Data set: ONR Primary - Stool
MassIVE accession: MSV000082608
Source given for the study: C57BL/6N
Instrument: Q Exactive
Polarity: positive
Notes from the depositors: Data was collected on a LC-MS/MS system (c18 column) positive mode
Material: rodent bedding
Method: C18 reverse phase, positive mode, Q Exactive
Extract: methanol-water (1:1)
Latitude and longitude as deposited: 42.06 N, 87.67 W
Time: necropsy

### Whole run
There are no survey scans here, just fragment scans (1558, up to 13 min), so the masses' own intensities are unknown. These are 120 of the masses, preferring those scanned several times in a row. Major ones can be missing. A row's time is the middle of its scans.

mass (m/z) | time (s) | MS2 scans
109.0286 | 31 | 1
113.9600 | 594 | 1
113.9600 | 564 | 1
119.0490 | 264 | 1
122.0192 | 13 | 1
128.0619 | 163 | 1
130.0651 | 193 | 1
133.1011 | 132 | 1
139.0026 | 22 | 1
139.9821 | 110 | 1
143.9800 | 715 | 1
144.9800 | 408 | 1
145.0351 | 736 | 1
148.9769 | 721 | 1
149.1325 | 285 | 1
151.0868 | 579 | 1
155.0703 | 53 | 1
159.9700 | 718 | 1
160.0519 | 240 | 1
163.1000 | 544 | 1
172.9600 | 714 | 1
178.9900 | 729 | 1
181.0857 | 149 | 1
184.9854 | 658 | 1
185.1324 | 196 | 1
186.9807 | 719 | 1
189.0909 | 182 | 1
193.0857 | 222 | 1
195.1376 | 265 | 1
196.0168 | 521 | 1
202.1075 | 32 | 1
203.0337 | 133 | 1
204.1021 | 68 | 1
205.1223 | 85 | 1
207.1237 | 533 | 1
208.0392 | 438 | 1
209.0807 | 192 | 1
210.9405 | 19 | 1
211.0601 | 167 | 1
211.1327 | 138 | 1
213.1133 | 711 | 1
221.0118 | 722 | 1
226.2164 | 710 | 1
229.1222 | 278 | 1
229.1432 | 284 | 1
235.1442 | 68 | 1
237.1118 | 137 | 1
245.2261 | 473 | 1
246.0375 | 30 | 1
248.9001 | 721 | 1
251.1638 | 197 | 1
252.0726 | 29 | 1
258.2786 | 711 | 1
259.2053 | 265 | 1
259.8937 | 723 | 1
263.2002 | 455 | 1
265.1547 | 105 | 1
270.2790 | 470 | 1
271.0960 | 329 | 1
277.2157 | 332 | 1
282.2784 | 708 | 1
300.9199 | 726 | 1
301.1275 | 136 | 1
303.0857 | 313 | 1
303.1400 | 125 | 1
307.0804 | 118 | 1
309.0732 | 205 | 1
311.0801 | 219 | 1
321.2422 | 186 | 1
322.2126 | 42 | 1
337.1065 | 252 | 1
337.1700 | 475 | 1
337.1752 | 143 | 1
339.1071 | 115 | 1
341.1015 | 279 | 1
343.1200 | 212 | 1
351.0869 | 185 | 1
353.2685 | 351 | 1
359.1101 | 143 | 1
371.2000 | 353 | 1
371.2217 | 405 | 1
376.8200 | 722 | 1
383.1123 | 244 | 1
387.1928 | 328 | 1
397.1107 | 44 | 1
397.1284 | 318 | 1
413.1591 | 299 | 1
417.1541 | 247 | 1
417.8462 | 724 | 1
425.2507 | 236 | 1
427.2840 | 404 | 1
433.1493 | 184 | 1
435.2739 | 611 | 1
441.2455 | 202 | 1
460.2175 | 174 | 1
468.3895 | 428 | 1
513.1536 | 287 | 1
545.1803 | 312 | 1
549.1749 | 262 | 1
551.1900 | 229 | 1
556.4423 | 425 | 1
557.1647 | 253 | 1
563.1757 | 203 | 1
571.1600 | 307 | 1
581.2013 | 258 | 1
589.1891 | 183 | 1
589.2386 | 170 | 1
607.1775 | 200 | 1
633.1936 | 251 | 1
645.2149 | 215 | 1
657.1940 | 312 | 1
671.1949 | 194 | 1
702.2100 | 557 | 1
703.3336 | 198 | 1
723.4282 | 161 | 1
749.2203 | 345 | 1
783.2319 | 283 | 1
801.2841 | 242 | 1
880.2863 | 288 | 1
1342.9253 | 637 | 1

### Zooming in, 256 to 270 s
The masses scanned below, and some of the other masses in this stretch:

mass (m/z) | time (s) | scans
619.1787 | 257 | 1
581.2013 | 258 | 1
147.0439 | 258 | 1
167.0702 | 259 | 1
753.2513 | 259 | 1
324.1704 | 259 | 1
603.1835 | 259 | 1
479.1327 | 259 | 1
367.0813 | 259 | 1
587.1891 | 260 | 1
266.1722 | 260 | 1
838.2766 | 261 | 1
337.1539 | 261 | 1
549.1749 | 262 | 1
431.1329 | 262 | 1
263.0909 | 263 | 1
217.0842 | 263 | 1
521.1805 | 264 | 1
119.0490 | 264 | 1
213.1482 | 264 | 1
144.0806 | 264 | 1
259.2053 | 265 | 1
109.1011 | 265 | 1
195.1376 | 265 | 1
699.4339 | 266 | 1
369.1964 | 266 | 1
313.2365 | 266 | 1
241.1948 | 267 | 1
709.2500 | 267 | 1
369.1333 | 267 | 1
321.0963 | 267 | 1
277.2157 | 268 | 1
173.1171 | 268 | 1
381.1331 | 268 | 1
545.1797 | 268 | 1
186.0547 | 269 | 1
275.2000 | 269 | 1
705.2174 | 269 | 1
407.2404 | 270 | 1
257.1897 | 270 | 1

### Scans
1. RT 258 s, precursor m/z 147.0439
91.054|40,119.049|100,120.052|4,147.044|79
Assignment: Ion formula C9H7O2+; adduct and structure open.
Peak formulas, by exact mass: 91.054 C7H7+ (C2O2 lost); 119.049 C8H7O+ (CO lost); 147.044 C9H7O2+ (precursor)

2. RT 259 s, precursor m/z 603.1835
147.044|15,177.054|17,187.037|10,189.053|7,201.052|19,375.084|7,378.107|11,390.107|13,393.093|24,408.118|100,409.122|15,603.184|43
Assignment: C31H32NaO11+; most likely C31H32O11 as [M+Na]+. No structure assigned. Likely class: 2-arylbenzofuran flavonoids.
Chance of each structure for C31H32O11 [M+Na]+: COc1cc(C(=O)C(CO)Oc2c(OC)cc(C3Oc4c(OC)cc(C=CC=O)cc4C3CO)cc2OC)ccc1O (in silico), p=16%; something else, p=84%
Peak formulas, by exact mass: 147.044 C9H7O2+; 177.054 C10H9O3+; 187.037 C9H8NaO3+; 189.053 C9H10NaO3+; 201.052 C10H10NaO3+; 375.084 C20H16NaO6+; 378.107 C20H19NaO6+•; 390.107 C21H19NaO6+•; 393.093 C20H18NaO7+; 408.118 C21H21NaO7+•; 603.184 C31H32NaO11+ (precursor)

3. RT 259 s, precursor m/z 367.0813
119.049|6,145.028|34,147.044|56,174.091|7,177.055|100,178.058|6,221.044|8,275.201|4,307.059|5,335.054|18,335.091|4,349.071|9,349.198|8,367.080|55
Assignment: Tentative composition C20H15O7+.
Peak formulas, by exact mass: 119.049 C8H7O+; 145.028 C9H5O2+; 147.044 C9H7O2+; 177.055 C10H9O3+ (C10H6O4 lost); 221.044 C11H9O5+ (C9H6O2 lost); 307.059 C18H11O5+ (C2H4O2 lost); 335.054 C19H11O6+ (CH4O lost); 349.071 C20H13O6+ (H2O lost); 367.080 C20H15O7+ (precursor)

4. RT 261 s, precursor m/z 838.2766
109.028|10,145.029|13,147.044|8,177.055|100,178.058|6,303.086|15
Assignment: [M+NH4]+ of C38H44O20: Smiglaside C (Not validated), COc1cc(C=CC(=O)OCC2OC(CO)(OC3OC(COC(C)=O)C(OC(C)=O)C(O)C3OC(C)=O)C(OC(=O)C=Cc3ccc(O)c(OC)c3)C2O)ccc1O, or an isomer much like it. Likely class: Carboxylic acids and derivatives.
Chance of each structure for C38H44O20 [M+NH4]+: Smiglaside C (Not validated), COc1cc(C=CC(=O)OCC2OC(CO)(OC3OC(COC(C)=O)C(OC(C)=O)C(O)C3OC(C)=O)C(OC(=O)C=Cc3ccc(O)c(OC)c3)C2O)ccc1O, p=35%; COc1cc(C=CC(=O)OCC2OC(COC(C)=O)(OC3OC(COC(C)=O)C(O)C(O)C3O)C(OC(=O)C=Cc3ccc(O)c(OC)c3)C2OC(C)=O)ccc1O, p=3%; something else, p=62%
Peak formulas, by exact mass: 109.028 C6H5O2+; 145.029 C9H5O2+; 147.044 C9H7O2+; 177.055 C10H9O3+; 303.086 C16H15O6+

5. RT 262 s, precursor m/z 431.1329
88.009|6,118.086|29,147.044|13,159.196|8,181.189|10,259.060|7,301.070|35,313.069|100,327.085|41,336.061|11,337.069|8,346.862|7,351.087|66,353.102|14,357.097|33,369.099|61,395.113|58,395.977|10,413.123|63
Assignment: Ion formula C22H23O9+; adduct and structure open. Likely class: Flavonoids.
Peak formulas, by exact mass: 147.044 C9H7O2+; 259.060 C14H11O5+ (C8H12O4 lost); 301.070 C16H13O6+ (C6H10O3 lost); 327.085 C18H15O6+ (C4H8O3 lost); 337.069 C19H13O6+; 351.087 C20H15O6+; 353.102 C20H17O6+ (C2H6O3 lost); 357.097 C19H17O7+ (C3H6O2 lost); 395.113 C22H19O7+ (2 H2O lost); 413.123 C22H21O8+ (H2O lost)

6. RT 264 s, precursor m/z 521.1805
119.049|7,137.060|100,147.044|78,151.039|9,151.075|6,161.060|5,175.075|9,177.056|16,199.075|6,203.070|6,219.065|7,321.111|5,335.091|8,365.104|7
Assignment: C29H29O9+; most likely C29H28O9 as [M+H]+. No structure assigned.
Peak formulas, by exact mass: 119.049 C8H7O+; 137.060 C8H9O2+; 147.044 C9H7O2+; 151.039 C8H7O3+; 151.075 C9H11O2+; 161.060 C10H9O2+; 175.075 C11H11O2+; 199.075 C13H11O2+; 203.070 C12H11O3+; 219.065 C12H11O4+; 321.111 C20H17O4+; 335.091 C20H15O5+ (C9H14O4 lost)

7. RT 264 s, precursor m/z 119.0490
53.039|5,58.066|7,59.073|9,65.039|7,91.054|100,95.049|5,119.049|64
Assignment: Ion formula C8H7O+; adduct and structure open.
Peak formulas, by exact mass: 53.039 C4H5+ (C4H2O lost); 65.039 C5H5+ (C3H2O lost); 91.054 C7H7+ (CO lost); 119.049 C8H7O+ (precursor)

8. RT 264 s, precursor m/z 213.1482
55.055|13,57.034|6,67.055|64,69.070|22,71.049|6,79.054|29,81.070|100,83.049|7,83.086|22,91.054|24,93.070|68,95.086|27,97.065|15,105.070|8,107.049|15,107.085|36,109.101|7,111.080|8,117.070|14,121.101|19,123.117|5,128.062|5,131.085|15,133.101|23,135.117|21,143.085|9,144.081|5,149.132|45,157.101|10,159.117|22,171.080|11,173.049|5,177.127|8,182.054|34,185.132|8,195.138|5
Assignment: Ion formula C12H21O3+; adduct and structure open.
Peak formulas, by exact mass: 55.055 C4H7+ (C8H14O3 lost); 57.034 C3H5O+ (C9H16O2 lost); 67.055 C5H7+ (C7H14O3 lost); 69.070 C5H9+ (C7H12O3 lost); 71.049 C4H7O+ (C8H14O2 lost); 79.054 C6H7+ (C6H14O3 lost); 81.070 C6H9+ (C6H12O3 lost); 83.049 C5H7O+ (C7H14O2 lost); 83.086 C6H11+ (C6H10O3 lost); 91.054 C7H7+; 93.070 C7H9+ (C5H12O3 lost); 95.086 C7H11+ (C5H10O3 lost); 97.065 C6H9O+ (C6H12O2 lost); 105.070 C8H9+; 107.049 C7H7O+; 107.085 C8H11+ (C4H10O3 lost); 109.101 C8H13+ (C4H8O3 lost); 111.080 C7H11O+ (C5H10O2 lost); 117.070 C9H9+; 121.101 C9H13+ (C3H8O3 lost); 123.117 C9H15+ (C3H6O3 lost); 131.085 C10H11+; 133.101 C10H13+; 135.117 C10H15+ (C2H6O3 lost); 143.085 C11H11+; 149.132 C11H17+ (CH2O2 + H2O lost); 159.117 C12H15+ (3 H2O lost); 177.127 C12H17O+ (2 H2O lost); 195.138 C12H19O2+ (H2O lost)

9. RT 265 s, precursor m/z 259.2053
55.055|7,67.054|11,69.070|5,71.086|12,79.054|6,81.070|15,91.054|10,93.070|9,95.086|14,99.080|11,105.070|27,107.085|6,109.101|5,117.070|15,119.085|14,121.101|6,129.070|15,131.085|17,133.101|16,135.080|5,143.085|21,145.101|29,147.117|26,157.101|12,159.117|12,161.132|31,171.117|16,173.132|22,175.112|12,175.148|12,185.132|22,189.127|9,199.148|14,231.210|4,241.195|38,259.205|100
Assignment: Ion formula C18H27O+; adduct and structure open. Likely class: Fatty Acyls.
Peak formulas, by exact mass: 55.055 C4H7+; 67.054 C5H7+ (C13H20O lost); 69.070 C5H9+ (C13H18O lost); 71.086 C5H11+ (C13H16O lost); 79.054 C6H7+ (C12H20O lost); 81.070 C6H9+ (C12H18O lost); 91.054 C7H7+ (C11H20O lost); 93.070 C7H9+ (C11H18O lost); 95.086 C7H11+ (C11H16O lost); 99.080 C6H11O+ (C12H16 lost); 105.070 C8H9+ (C10H18O lost); 107.085 C8H11+ (C10H16O lost); 109.101 C8H13+ (C10H14O lost); 117.070 C9H9+ (C9H18O lost); 119.085 C9H11+ (C9H16O lost); 121.101 C9H13+ (C9H14O lost); 129.070 C10H9+ (C8H18O lost); 131.085 C10H11+ (C8H16O lost); 133.101 C10H13+ (C8H14O lost); 135.080 C9H11O+ (C9H16 lost); 143.085 C11H11+ (C7H16O lost); 145.101 C11H13+ (C7H14O lost); 147.117 C11H15+ (C7H12O lost); 157.101 C12H13+ (C6H14O lost); 159.117 C12H15+ (C6H12O lost); 161.132 C12H17+ (C6H10O lost); 171.117 C13H15+ (C5H12O lost); 173.132 C13H17+ (C5H10O lost); 175.112 C12H15O+ (C6H12 lost); 175.148 C13H19+ (C5H8O lost); 185.132 C14H17+ (C4H10O lost); 189.127 C13H17O+ (C5H10 lost); 199.148 C15H19+ (C3H8O lost); 231.210 C17H27+ (CO lost); 241.195 C18H25+ (H2O lost); 259.205 C18H27O+ (precursor)

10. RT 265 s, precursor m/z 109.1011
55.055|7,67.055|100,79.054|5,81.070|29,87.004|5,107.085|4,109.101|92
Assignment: Ion formula C8H13+; adduct and structure open.
Peak formulas, by exact mass: 55.055 C4H7+ (C4H6 lost); 67.055 C5H7+ (C3H6 lost); 79.054 C6H7+ (C2H6 lost); 81.070 C6H9+ (C2H4 lost); 109.101 C8H13+ (precursor)

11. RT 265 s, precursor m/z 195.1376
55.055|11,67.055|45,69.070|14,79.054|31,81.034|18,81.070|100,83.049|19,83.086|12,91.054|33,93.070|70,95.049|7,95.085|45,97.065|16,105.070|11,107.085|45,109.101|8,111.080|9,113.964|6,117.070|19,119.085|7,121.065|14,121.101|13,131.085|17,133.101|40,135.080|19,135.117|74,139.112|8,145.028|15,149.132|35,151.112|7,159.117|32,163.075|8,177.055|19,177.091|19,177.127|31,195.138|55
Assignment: Ion formula C12H19O2+; adduct and structure open.
Peak formulas, by exact mass: 55.055 C4H7+ (C8H12O2 lost); 67.055 C5H7+ (C7H12O2 lost); 69.070 C5H9+ (C7H10O2 lost); 79.054 C6H7+ (C6H12O2 lost); 81.034 C5H5O+ (C7H14O lost); 81.070 C6H9+ (C6H10O2 lost); 83.049 C5H7O+ (C7H12O lost); 83.086 C6H11+ (C6H8O2 lost); 91.054 C7H7+ (C5H12O2 lost); 93.070 C7H9+ (C5H10O2 lost); 95.049 C6H7O+ (C6H12O lost); 95.085 C7H11+ (C5H8O2 lost); 97.065 C6H9O+ (C6H10O lost); 105.070 C8H9+ (C4H10O2 lost); 107.085 C8H11+ (C4H8O2 lost); 109.101 C8H13+ (C4H6O2 lost); 111.080 C7H11O+ (C5H8O lost); 117.070 C9H9+; 119.085 C9H11+ (C3H8O2 lost); 121.065 C8H9O+ (C4H10O lost); 121.101 C9H13+ (C3H6O2 lost); 131.085 C10H11+; 133.101 C10H13+ (C2H6O2 lost); 135.080 C9H11O+ (C3H8O lost); 135.117 C10H15+ (C2H4O2 lost); 139.112 C9H15O+ (C3H4O lost); 149.132 C11H17+ (CH2O2 lost); 151.112 C10H15O+ (C2H4O lost); 159.117 C12H15+ (2 H2O lost); 177.127 C12H17O+ (H2O lost); 195.138 C12H19O2+ (precursor)

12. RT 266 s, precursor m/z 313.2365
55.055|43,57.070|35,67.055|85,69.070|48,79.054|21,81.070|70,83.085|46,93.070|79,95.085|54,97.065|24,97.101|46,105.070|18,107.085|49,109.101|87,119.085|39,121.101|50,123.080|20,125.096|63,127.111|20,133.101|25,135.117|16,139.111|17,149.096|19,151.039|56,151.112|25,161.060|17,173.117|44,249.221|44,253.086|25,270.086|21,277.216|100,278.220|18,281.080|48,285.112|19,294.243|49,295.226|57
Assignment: Ion formula C18H33O4+; adduct and structure open.
Peak formulas, by exact mass: 55.055 C4H7+; 57.070 C4H9+; 67.055 C5H7+; 69.070 C5H9+; 79.054 C6H7+; 81.070 C6H9+; 83.085 C6H11+; 93.070 C7H9+; 95.085 C7H11+; 97.065 C6H9O+; 97.101 C7H13+; 105.070 C8H9+; 107.085 C8H11+; 109.101 C8H13+; 119.085 C9H11+; 121.101 C9H13+ (C9H20O4 lost); 123.080 C8H11O+ (C10H22O3 lost); 125.096 C8H13O+ (C10H20O3 lost); 127.111 C8H15O+ (C10H18O3 lost); 133.101 C10H13+; 135.117 C10H15+ (C8H18O4 lost); 139.111 C9H15O+ (C9H18O3 lost); 149.096 C10H13O+; 151.112 C10H15O+ (C8H18O3 lost); 173.117 C9H17O3+ (C9H16O lost); 249.221 C17H29O+ (CH2O2 + H2O lost); 277.216 C18H29O2+ (2 H2O lost); 295.226 C18H31O3+ (H2O lost)

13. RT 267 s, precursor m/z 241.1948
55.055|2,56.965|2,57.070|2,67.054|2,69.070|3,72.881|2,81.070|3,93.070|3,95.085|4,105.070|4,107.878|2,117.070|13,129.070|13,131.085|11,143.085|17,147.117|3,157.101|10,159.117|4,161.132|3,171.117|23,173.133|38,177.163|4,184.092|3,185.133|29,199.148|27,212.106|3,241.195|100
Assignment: Ion formula C18H25+; adduct and structure open.
Peak formulas, by exact mass: 55.055 C4H7+ (C14H18 lost); 57.070 C4H9+ (C14H16 lost); 67.054 C5H7+ (C13H18 lost); 69.070 C5H9+ (C13H16 lost); 81.070 C6H9+ (C12H16 lost); 93.070 C7H9+ (C11H16 lost); 95.085 C7H11+ (C11H14 lost); 105.070 C8H9+ (C10H16 lost); 117.070 C9H9+ (C9H16 lost); 129.070 C10H9+ (C8H16 lost); 131.085 C10H11+ (C8H14 lost); 143.085 C11H11+ (C7H14 lost); 147.117 C11H15+ (C7H10 lost); 157.101 C12H13+ (C6H12 lost); 159.117 C12H15+ (C6H10 lost); 161.132 C12H17+ (C6H8 lost); 171.117 C13H15+ (C5H10 lost); 173.133 C13H17+ (C5H8 lost); 177.163 C13H21+ (C5H4 lost); 185.133 C14H17+ (C4H8 lost); 199.148 C15H19+ (C3H6 lost); 241.195 C18H25+ (precursor)

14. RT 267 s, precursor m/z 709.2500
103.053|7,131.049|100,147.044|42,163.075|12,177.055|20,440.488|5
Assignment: Formula candidates: C37H41O14+ 0.27.

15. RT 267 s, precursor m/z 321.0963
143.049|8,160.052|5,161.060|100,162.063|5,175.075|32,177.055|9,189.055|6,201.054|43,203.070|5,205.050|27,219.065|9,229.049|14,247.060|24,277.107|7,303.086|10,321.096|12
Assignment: Ion formula C16H17O7+; adduct and structure open.
Peak formulas, by exact mass: 143.049 C10H7O+ (C6H10O6 lost); 161.060 C10H9O2+ (C6H8O5 lost); 175.075 C11H11O2+ (C5H6O5 lost); 177.055 C10H9O3+ (C6H8O4 lost); 189.055 C11H9O3+ (C5H8O4 lost); 201.054 C12H9O3+ (C4H8O4 lost); 203.070 C12H11O3+ (C4H6O4 lost); 205.050 C11H9O4+ (C5H8O3 lost); 219.065 C12H11O4+ (C4H6O3 lost); 229.049 C13H9O4+ (C3H8O3 lost); 247.060 C13H11O5+ (C3H6O2 lost); 277.107 C15H17O5+ (CO2 lost); 303.086 C16H15O6+ (H2O lost); 321.096 C16H17O7+ (precursor)

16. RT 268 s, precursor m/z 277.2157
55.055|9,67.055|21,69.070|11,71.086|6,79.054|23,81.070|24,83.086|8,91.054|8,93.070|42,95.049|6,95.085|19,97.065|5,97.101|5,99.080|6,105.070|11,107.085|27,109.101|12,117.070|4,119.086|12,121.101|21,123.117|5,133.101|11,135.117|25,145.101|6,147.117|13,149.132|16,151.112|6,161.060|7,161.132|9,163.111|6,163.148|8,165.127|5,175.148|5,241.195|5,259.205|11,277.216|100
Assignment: Ion formula C18H29O2+; adduct and structure open.
Peak formulas, by exact mass: 55.055 C4H7+; 67.055 C5H7+; 69.070 C5H9+; 71.086 C5H11+; 79.054 C6H7+ (C12H22O2 lost); 81.070 C6H9+ (C12H20O2 lost); 83.086 C6H11+ (C12H18O2 lost); 91.054 C7H7+ (C11H22O2 lost); 93.070 C7H9+ (C11H20O2 lost); 95.049 C6H7O+ (C12H22O lost); 95.085 C7H11+ (C11H18O2 lost); 97.065 C6H9O+ (C12H20O lost); 97.101 C7H13+ (C11H16O2 lost); 99.080 C6H11O+ (C12H18O lost); 105.070 C8H9+ (C10H20O2 lost); 107.085 C8H11+ (C10H18O2 lost); 109.101 C8H13+ (C10H16O2 lost); 117.070 C9H9+ (C9H20O2 lost); 119.086 C9H11+ (C9H18O2 lost); 121.101 C9H13+ (C9H16O2 lost); 123.117 C9H15+ (C9H14O2 lost); 133.101 C10H13+ (C8H16O2 lost); 135.117 C10H15+ (C8H14O2 lost); 145.101 C11H13+ (C7H16O2 lost); 147.117 C11H15+ (C7H14O2 lost); 149.132 C11H17+ (C7H12O2 lost); 151.112 C10H15O+ (C8H14O lost); 161.132 C12H17+ (C6H12O2 lost); 163.111 C11H15O+ (C7H14O lost); 163.148 C12H19+ (C6H10O2 lost); 165.127 C11H17O+ (C7H12O lost); 175.148 C13H19+ (C5H10O2 lost); 241.195 C18H25+ (2 H2O lost); 259.205 C18H27O+ (H2O lost); 277.216 C18H29O2+ (precursor)

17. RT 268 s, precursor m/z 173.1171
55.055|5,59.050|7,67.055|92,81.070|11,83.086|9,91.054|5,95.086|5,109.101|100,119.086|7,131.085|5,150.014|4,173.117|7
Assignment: Ion formula C9H17O3+; adduct and structure open.
Peak formulas, by exact mass: 55.055 C4H7+ (C5H10O3 lost); 59.050 C3H7O+ (C6H10O2 lost); 67.055 C5H7+ (C4H10O3 lost); 81.070 C6H9+ (C3H8O3 lost); 83.086 C6H11+ (C3H6O3 lost); 91.054 C7H7+; 95.086 C7H11+ (C2H6O3 lost); 109.101 C8H13+ (CH2O2 + H2O lost); 119.086 C9H11+ (3 H2O lost); 173.117 C9H17O3+ (precursor)

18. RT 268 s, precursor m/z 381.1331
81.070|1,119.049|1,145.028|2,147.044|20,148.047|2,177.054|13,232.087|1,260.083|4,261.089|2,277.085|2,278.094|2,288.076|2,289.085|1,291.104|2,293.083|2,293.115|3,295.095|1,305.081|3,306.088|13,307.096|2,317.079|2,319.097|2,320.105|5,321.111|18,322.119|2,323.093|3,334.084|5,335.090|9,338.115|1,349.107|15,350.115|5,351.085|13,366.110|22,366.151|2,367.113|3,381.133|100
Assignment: Ion formula C22H21O6+; adduct and structure open.
Peak formulas, by exact mass: 81.070 C6H9+; 119.049 C8H7O+; 145.028 C9H5O2+; 147.044 C9H7O2+; 177.054 C10H9O3+; 260.083 C18H12O2+•; 277.085 C18H13O3+ (C4H8O3 lost); 289.085 C19H13O3+ (C3H8O3 lost); 305.081 C19H13O4+ (C3H8O2 lost); 306.088 C19H14O4+•; 307.096 C19H15O4+ (C3H6O2 lost); 319.097 C20H15O4+ (C2H6O2 lost); 320.105 C20H16O4+•; 321.111 C20H17O4+ (C2H4O2 lost); 334.084 C20H14O5+•; 335.090 C20H15O5+ (C2H6O lost); 349.107 C21H17O5+ (CH4O lost); 350.115 C21H18O5+•; 351.085 C20H15O6+ (C2H6 lost); 366.110 C21H18O6+•; 381.133 C22H21O6+ (precursor)

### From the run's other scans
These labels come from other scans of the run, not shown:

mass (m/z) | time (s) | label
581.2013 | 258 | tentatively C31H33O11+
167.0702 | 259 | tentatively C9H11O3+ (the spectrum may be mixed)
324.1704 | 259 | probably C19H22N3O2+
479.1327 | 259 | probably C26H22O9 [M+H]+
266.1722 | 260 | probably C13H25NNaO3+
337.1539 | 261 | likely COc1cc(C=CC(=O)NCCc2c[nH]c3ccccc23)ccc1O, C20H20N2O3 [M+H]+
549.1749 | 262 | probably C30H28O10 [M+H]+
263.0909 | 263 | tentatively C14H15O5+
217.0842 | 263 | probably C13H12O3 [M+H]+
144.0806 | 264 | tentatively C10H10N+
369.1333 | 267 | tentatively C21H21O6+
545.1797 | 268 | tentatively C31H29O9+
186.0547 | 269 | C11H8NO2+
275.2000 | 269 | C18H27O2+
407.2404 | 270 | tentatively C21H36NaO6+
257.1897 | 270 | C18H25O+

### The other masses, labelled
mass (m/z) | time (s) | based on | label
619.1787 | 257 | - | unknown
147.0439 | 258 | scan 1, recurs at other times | C9H7O2+ (perhaps background, or a peak's tail)
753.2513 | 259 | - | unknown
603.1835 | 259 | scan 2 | probably C31H32O11 [M+Na]+
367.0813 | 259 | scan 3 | tentatively C20H15O7+
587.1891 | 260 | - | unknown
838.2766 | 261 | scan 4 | Smiglaside C (Not validated) or an isomer, C38H44O20 [M+NH4]+
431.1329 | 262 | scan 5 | C22H23O9+
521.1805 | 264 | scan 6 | probably C29H28O9 [M+H]+
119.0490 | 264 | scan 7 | C8H7O+
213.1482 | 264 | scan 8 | C12H21O3+
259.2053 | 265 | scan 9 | C18H27O+
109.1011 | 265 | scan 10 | C8H13+
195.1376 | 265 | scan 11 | C12H19O2+
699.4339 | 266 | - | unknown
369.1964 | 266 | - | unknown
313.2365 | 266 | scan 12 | C18H33O4+
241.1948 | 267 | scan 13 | C18H25+
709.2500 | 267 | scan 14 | unknown
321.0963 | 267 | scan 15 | C16H17O7+
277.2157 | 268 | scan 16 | C18H29O2+
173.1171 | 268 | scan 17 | C9H17O3+
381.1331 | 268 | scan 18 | C22H21O6+
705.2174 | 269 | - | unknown